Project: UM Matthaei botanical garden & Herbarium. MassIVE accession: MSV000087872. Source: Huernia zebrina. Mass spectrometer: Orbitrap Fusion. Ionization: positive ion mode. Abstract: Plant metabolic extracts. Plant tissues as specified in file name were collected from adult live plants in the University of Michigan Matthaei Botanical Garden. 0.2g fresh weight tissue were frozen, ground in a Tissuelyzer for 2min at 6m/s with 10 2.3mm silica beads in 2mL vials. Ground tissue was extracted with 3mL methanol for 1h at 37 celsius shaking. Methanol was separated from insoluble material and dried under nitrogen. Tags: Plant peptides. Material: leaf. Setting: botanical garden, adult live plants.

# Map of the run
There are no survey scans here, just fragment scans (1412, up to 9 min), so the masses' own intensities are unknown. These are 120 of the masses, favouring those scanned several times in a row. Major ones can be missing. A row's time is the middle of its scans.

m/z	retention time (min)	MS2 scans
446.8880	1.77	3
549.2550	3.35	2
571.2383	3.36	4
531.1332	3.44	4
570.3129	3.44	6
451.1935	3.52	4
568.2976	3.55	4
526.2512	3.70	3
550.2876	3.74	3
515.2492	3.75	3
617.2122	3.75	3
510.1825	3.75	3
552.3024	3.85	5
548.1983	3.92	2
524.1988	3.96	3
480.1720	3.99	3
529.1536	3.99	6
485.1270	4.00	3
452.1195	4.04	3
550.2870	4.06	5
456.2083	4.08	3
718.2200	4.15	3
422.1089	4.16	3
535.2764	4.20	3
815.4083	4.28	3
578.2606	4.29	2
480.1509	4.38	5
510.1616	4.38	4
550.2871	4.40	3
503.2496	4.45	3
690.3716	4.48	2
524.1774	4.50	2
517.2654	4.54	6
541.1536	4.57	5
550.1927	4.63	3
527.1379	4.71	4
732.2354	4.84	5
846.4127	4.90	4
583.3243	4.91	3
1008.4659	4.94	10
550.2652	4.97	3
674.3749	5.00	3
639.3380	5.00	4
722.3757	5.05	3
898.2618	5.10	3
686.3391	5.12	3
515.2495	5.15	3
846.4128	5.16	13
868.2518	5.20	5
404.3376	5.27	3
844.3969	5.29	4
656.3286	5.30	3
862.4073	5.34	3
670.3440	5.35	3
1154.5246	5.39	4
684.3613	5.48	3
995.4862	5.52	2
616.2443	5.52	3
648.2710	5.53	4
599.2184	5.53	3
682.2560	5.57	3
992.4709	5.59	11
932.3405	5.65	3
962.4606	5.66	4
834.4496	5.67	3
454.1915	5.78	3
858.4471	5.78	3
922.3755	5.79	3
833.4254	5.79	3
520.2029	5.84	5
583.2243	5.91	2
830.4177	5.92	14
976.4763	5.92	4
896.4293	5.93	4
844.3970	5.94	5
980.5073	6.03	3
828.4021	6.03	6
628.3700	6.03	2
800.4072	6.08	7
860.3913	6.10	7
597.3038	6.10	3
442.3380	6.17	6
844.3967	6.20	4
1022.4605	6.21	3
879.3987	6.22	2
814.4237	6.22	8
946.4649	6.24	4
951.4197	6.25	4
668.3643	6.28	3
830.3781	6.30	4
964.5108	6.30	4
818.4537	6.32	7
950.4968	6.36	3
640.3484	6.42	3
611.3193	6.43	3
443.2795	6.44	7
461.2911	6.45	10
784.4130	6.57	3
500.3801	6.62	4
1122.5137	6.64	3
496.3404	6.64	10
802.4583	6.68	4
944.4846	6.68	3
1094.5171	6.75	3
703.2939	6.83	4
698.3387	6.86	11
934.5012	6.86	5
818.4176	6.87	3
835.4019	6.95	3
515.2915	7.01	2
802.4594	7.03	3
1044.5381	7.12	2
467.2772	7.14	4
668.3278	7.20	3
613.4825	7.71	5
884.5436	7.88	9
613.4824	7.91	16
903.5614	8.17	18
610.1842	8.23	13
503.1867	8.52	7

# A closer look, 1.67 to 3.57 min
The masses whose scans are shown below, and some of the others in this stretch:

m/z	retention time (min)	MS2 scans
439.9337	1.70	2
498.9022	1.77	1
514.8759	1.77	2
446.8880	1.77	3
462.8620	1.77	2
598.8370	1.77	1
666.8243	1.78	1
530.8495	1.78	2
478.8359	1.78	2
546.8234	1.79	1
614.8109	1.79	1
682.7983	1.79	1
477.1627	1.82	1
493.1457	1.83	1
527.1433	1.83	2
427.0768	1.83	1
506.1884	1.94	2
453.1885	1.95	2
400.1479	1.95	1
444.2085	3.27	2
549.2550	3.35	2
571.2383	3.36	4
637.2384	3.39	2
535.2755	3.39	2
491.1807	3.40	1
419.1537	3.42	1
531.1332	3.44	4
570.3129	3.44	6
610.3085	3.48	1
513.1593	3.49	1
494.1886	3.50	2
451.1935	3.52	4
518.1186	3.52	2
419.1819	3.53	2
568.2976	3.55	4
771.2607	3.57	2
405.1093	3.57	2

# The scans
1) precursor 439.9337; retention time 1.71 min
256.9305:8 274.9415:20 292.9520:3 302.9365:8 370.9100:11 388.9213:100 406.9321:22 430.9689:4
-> Reads as inorganic or metal-containing ion. (p = 0.80)

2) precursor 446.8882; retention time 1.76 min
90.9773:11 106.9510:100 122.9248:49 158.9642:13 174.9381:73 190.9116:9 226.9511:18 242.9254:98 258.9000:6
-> Reads as inorganic or metal-containing ion. (p = 0.80)

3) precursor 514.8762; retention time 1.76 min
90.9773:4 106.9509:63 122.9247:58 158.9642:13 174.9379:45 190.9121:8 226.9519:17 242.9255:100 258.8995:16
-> Reads as inorganic or metal-containing ion. (p = 0.80)

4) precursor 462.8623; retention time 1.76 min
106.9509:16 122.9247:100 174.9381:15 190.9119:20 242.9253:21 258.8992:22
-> Reads as inorganic or metal-containing ion. (p = 0.80)

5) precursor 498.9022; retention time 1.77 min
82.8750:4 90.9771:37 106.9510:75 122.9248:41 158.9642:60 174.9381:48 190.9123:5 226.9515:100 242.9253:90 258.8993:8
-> Reads as salt cluster ion. (p = 0.65)

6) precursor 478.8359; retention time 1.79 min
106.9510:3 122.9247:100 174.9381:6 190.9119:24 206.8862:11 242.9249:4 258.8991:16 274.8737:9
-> Reads as inorganic or metal-containing ion. (p = 0.80)

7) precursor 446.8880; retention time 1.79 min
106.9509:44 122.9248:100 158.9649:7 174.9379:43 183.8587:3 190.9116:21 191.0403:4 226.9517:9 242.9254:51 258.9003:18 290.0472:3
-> Reads as inorganic or metal-containing ion. This scan alone may not settle the call. (p = 0.78)

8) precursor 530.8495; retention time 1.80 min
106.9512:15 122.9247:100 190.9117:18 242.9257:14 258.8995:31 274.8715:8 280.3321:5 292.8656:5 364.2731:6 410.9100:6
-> Reads as inorganic or metal-containing ion. (p = 0.80)

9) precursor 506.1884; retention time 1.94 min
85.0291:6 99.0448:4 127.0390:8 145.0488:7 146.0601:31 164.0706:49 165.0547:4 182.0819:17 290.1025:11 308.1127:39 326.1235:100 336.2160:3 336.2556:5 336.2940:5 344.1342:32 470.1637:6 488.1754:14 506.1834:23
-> Ion C21H32NO13+, likely [M+H]+ of C21H31NO13; structure open. (p = 0.94).
Fragment ions: 506.1834 C21H32NO13+ (precursor); 488.1754 C21H30NO12+ (H2O lost); 470.1637 C21H28NO11+ (2 H2O lost); 344.1342 C15H22NO8+ (C6H10O5 lost); 326.1235 C15H20NO7+ (C6H12O6 lost); 308.1127 C15H18NO6+ (C6H14O7 lost); 182.0819 C9H12NO3+; 165.0547 C9H9O3+; 164.0706 C9H10NO2+; 146.0601 C9H8NO+; 85.0291 C4H5O2+

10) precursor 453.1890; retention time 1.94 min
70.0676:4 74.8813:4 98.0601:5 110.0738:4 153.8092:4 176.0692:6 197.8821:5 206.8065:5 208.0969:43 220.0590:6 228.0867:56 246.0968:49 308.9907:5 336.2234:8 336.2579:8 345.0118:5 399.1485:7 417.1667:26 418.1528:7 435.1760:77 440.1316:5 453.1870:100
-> Best ion formula, uncertain: C21H29N2O9+. (p = 0.52).
Fragment ions: 453.1870 C21H29N2O9+ (precursor); 435.1760 C21H27N2O8+ (H2O lost); 417.1667 C21H25N2O7+ (2 H2O lost); 246.0968 C10H16NO6+; 228.0867 C10H14NO5+; 208.0969 C11H14NO3+; 98.0601 C5H8NO+

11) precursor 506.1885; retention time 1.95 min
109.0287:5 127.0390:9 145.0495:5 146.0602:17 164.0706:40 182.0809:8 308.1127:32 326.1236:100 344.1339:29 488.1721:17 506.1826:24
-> Ion C21H32NO13+, likely [M+H]+ of C21H31NO13; structure open. (p = 0.94).
Fragment ions: 506.1826 C21H32NO13+ (precursor); 344.1339 C15H22NO8+ (C6H10O5 lost); 326.1236 C15H20NO7+ (C6H12O6 lost); 308.1127 C15H18NO6+ (C6H14O7 lost); 182.0809 C9H12NO3+; 164.0706 C9H10NO2+; 146.0602 C9H8NO+; 109.0287 C6H5O2+

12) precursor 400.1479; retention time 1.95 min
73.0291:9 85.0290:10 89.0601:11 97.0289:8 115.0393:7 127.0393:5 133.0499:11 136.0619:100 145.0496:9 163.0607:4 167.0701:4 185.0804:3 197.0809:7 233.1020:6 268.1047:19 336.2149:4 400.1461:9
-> [M+H]+ of C15H21N5O8; a weak lead is Nc1ncnc2c1ncn2C1OC(COC2OC(CO)C(O)C2O)C(O)C1O or something close to it. (p = 0.50). Likely class: Purine nucleosides.
Possible structures for C15H21N5O8 [M+H]+ (probability): Nc1ncnc2c1ncn2C1OC(COC2OC(CO)C(O)C2O)C(O)C1O 34%; Nc1ncnc2c1ncn2C1OC(CO)C(OC2OC(CO)C(O)C2O)C1O 18%; Nc1ncnc2c1ncn2C1OC(CO)C(O)C1OC1OC(CO)C(O)C1O 11%; Nc1ncnc2c1ncn2C1OC(COC2OCC(O)C(O)C2O)C(O)C1O 4%; OCC1OC(Nc2ncnc3c2ncn3C2OC(CO)C(O)C2O)C(O)C1O 4%; other 29%
Fragment ions: 400.1461 C15H22N5O8+ (precursor); 268.1047 C10H14N5O4+ (C5H8O4 lost); 233.1020 C10H17O6+ (C5H5N5O2 lost); 197.0809 C10H13O4+; 167.0701 C9H11O3+; 136.0619 C5H6N5+; 133.0499 C5H9O4+; 115.0393 C5H7O3+; 97.0289 C5H5O2+; 89.0601 C4H9O2+; 85.0290 C4H5O2+; 73.0291 C3H5O2+

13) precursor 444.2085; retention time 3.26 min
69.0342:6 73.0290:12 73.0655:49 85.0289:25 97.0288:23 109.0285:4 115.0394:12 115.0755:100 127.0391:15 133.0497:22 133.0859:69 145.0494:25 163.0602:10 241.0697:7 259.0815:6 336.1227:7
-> Ion C17H34NO12+, likely [M+NH4]+ of C17H30O12; structure open. (p = 0.98). Likely class: Fatty Acyls.
Fragment ions: 241.0697 C11H13O6+; 163.0602 C6H11O5+; 133.0859 C6H13O3+; 133.0497 C5H9O4+; 115.0755 C6H11O2+; 115.0394 C5H7O3+; 97.0288 C5H5O2+; 85.0289 C4H5O2+; 73.0655 C4H9O+; 73.0290 C3H5O2+; 69.0342 C4H5O+

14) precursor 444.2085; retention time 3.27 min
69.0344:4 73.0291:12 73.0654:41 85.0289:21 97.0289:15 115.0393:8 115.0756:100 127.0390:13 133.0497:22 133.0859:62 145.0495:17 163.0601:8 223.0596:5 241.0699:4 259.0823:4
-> Ion C17H34NO12+, likely [M+NH4]+ of C17H30O12; structure open. (p = 0.98). Likely class: Fatty Acyls.
Fragment ions: 223.0596 C11H11O5+; 163.0601 C6H11O5+; 133.0859 C6H13O3+; 133.0497 C5H9O4+; 115.0756 C6H11O2+; 115.0393 C5H7O3+; 97.0289 C5H5O2+; 85.0289 C4H5O2+; 73.0654 C4H9O+; 73.0291 C3H5O2+

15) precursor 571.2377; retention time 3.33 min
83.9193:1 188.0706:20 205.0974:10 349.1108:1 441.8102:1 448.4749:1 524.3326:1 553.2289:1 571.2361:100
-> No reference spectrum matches. Ranked ion formulas (unconfirmed): C40H31N2O2+, score 0.15.

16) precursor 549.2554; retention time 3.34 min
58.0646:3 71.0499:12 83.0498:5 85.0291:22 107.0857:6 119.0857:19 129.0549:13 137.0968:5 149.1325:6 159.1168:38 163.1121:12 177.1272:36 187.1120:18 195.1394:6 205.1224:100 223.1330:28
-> Composition C25H41O13+; not identified further. (p = 0.99).
Fragment ions: 223.1330 C13H19O3+; 205.1224 C13H17O2+; 187.1120 C13H15O+; 177.1272 C12H17O+; 163.1121 C11H15O+; 159.1168 C12H15+; 149.1325 C11H17+; 137.0968 C9H13O+; 129.0549 C6H9O3+; 119.0857 C9H11+; 107.0857 C8H11+; 85.0291 C4H5O2+; 83.0498 C5H7O+; 71.0499 C4H7O+

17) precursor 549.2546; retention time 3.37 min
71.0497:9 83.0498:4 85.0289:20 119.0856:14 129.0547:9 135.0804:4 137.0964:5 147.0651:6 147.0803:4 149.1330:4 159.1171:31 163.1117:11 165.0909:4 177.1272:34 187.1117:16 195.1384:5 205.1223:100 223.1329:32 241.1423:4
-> Composition C25H41O13+; not identified further. (p = 0.99).
Fragment ions: 223.1329 C13H19O3+; 205.1223 C13H17O2+; 195.1384 C12H19O2+; 187.1117 C13H15O+; 177.1272 C12H17O+; 163.1117 C11H15O+; 159.1171 C12H15+; 147.0803 C10H11O+; 147.0651 C6H11O4+; 137.0964 C9H13O+; 129.0547 C6H9O3+; 119.0856 C9H11+; 85.0289 C4H5O2+; 71.0497 C4H7O+

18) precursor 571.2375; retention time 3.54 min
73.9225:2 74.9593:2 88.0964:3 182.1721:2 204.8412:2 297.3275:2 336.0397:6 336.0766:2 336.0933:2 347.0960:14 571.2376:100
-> Composition C25H40NaO13+; not identified further. This scan alone may not settle the call.

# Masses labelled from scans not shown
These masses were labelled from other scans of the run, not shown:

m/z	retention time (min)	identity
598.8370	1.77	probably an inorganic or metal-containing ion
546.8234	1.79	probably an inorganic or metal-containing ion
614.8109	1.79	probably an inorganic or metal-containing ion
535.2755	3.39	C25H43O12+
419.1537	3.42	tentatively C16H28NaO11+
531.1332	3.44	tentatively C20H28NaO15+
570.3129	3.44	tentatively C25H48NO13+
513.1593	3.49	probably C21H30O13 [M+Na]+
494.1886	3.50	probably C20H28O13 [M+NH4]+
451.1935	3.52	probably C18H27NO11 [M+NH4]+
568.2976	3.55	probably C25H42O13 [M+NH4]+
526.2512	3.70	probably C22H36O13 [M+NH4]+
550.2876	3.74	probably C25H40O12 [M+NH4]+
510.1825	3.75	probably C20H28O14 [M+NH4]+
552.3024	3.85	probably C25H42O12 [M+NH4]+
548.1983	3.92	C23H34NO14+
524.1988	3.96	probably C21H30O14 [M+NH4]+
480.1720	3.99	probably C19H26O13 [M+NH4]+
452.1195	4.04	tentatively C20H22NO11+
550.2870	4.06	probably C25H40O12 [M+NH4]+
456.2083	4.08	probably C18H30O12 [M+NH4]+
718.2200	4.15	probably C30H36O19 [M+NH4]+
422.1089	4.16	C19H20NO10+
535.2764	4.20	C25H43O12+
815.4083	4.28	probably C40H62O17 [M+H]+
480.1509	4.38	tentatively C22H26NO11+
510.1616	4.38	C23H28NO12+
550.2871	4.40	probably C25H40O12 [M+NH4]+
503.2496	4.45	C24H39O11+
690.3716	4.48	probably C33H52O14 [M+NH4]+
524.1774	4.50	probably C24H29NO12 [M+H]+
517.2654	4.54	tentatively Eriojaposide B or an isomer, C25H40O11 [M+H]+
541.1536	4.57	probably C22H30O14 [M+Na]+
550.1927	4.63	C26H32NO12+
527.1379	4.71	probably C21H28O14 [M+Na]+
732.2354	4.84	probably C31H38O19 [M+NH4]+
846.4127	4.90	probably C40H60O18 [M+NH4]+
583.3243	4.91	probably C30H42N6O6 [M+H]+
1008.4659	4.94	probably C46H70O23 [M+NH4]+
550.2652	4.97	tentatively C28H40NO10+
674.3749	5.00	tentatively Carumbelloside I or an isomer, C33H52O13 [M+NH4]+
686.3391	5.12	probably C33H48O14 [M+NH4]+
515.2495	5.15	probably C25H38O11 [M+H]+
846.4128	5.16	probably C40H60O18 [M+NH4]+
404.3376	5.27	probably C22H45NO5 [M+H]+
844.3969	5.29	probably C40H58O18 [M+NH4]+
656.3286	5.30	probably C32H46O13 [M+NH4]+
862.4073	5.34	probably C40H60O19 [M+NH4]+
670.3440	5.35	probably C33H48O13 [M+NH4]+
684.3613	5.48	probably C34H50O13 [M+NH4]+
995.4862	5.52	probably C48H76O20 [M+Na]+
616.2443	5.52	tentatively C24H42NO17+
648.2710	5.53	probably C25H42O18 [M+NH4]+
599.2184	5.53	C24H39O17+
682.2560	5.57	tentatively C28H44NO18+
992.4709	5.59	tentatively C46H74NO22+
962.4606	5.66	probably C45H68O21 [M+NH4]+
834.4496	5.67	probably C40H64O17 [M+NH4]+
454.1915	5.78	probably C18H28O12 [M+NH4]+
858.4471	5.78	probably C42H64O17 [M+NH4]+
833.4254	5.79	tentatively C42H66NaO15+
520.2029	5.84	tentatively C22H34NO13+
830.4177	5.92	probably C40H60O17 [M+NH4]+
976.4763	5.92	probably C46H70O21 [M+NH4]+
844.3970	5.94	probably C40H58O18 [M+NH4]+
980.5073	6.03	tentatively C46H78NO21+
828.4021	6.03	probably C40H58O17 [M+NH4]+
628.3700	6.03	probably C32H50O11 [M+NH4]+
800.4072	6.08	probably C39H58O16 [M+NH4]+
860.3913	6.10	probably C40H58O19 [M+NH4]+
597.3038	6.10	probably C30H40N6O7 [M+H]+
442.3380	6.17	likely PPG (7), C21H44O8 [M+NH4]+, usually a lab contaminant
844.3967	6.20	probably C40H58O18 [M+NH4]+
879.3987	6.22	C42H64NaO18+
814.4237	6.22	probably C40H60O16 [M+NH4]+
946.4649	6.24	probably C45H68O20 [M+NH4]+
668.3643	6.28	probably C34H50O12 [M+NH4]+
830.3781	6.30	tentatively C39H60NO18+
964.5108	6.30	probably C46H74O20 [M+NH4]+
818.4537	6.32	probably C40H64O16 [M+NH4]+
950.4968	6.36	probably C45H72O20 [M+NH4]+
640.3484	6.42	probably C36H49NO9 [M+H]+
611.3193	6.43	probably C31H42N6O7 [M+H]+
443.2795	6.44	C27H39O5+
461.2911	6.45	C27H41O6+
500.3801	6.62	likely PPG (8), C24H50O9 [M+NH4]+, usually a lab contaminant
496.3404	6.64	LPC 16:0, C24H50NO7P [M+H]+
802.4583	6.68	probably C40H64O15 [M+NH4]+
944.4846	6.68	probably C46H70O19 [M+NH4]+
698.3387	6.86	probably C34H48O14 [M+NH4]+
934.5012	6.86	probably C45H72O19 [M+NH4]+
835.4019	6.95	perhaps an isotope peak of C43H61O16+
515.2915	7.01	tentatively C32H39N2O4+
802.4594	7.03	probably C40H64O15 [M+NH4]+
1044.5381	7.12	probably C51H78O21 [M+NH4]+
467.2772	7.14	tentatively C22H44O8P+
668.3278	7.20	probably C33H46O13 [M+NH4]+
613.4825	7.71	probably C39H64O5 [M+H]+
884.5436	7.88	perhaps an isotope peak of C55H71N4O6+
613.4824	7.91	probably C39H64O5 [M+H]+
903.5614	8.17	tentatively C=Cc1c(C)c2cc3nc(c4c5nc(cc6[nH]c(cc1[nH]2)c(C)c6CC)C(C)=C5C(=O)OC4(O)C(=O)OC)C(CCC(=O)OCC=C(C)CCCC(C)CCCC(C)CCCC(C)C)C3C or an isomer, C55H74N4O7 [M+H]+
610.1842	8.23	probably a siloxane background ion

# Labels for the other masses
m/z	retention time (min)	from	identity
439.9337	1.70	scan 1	probably an inorganic or metal-containing ion
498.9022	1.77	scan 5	probably a salt cluster ion
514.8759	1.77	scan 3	probably an inorganic or metal-containing ion
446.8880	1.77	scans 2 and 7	probably an inorganic or metal-containing ion
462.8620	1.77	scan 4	probably an inorganic or metal-containing ion
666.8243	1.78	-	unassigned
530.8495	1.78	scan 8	probably an inorganic or metal-containing ion
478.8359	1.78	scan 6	probably an inorganic or metal-containing ion
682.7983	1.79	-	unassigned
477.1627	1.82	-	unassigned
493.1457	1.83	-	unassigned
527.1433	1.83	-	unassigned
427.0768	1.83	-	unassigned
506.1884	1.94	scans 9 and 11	probably C21H31NO13 [M+H]+
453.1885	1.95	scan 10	tentatively C21H29N2O9+
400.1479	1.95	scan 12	tentatively Nc1ncnc2c1ncn2C1OC(COC2OC(CO)C(O)C2O)C(O)C1O or an isomer, C15H21N5O8 [M+H]+
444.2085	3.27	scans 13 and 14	probably C17H30O12 [M+NH4]+
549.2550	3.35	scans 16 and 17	C25H41O13+
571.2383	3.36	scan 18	probably C25H40NaO13+
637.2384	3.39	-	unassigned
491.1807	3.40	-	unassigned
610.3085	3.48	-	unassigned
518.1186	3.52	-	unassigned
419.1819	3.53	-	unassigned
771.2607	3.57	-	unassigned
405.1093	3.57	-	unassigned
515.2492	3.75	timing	probably [M+H-H2O]+ of the molecule that gives 550.2876 (C25H40O12)
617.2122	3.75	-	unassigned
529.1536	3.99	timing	probably [M+Na]+ of the molecule that gives 524.1988 (C21H30O14)
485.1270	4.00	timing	probably [M+Na]+ of the molecule that gives 480.1720 (C19H26O13)
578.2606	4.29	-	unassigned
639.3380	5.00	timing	probably [M+H-H2O]+ of the molecule that gives 674.3749 (tentatively Carumbelloside I or an isomer)
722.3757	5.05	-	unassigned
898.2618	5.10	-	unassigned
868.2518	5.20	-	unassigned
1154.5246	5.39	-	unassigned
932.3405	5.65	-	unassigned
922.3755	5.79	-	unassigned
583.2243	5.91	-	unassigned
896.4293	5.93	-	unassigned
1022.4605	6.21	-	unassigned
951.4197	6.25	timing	probably [M+Na]+ of the molecule that gives 946.4649 (C45H68O20)
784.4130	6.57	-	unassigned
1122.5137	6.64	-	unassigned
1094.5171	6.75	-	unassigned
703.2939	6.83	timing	probably [M+Na]+ of the molecule that gives 698.3387 (C34H48O14)
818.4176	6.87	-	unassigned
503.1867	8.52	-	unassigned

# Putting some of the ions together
- At 3.74 min, 2 masses probably come from one molecule, C25H40O12: 550.2876 [M+NH4]+ and 515.2492 [M+H-H2O]+.
- At 3.96 min, 2 masses probably come from one molecule, C21H30O14: 524.1988 [M+NH4]+ and 529.1536 [M+Na]+.
- At 3.99 min, 2 masses probably come from one molecule, C19H26O13: 480.1720 [M+NH4]+ and 485.1270 [M+Na]+.
- At 5.00 min, 2 masses probably come from one molecule, tentatively Carumbelloside I or an isomer (C33H52O13): 674.3749 [M+NH4]+ and 639.3380 [M+H-H2O]+.
- At 6.24 min, 2 masses probably come from one molecule, C45H68O20: 946.4649 [M+NH4]+ and 951.4197 [M+Na]+.
- At 6.86 min, 2 masses probably come from one molecule, C34H48O14: 698.3387 [M+NH4]+ and 703.2939 [M+Na]+.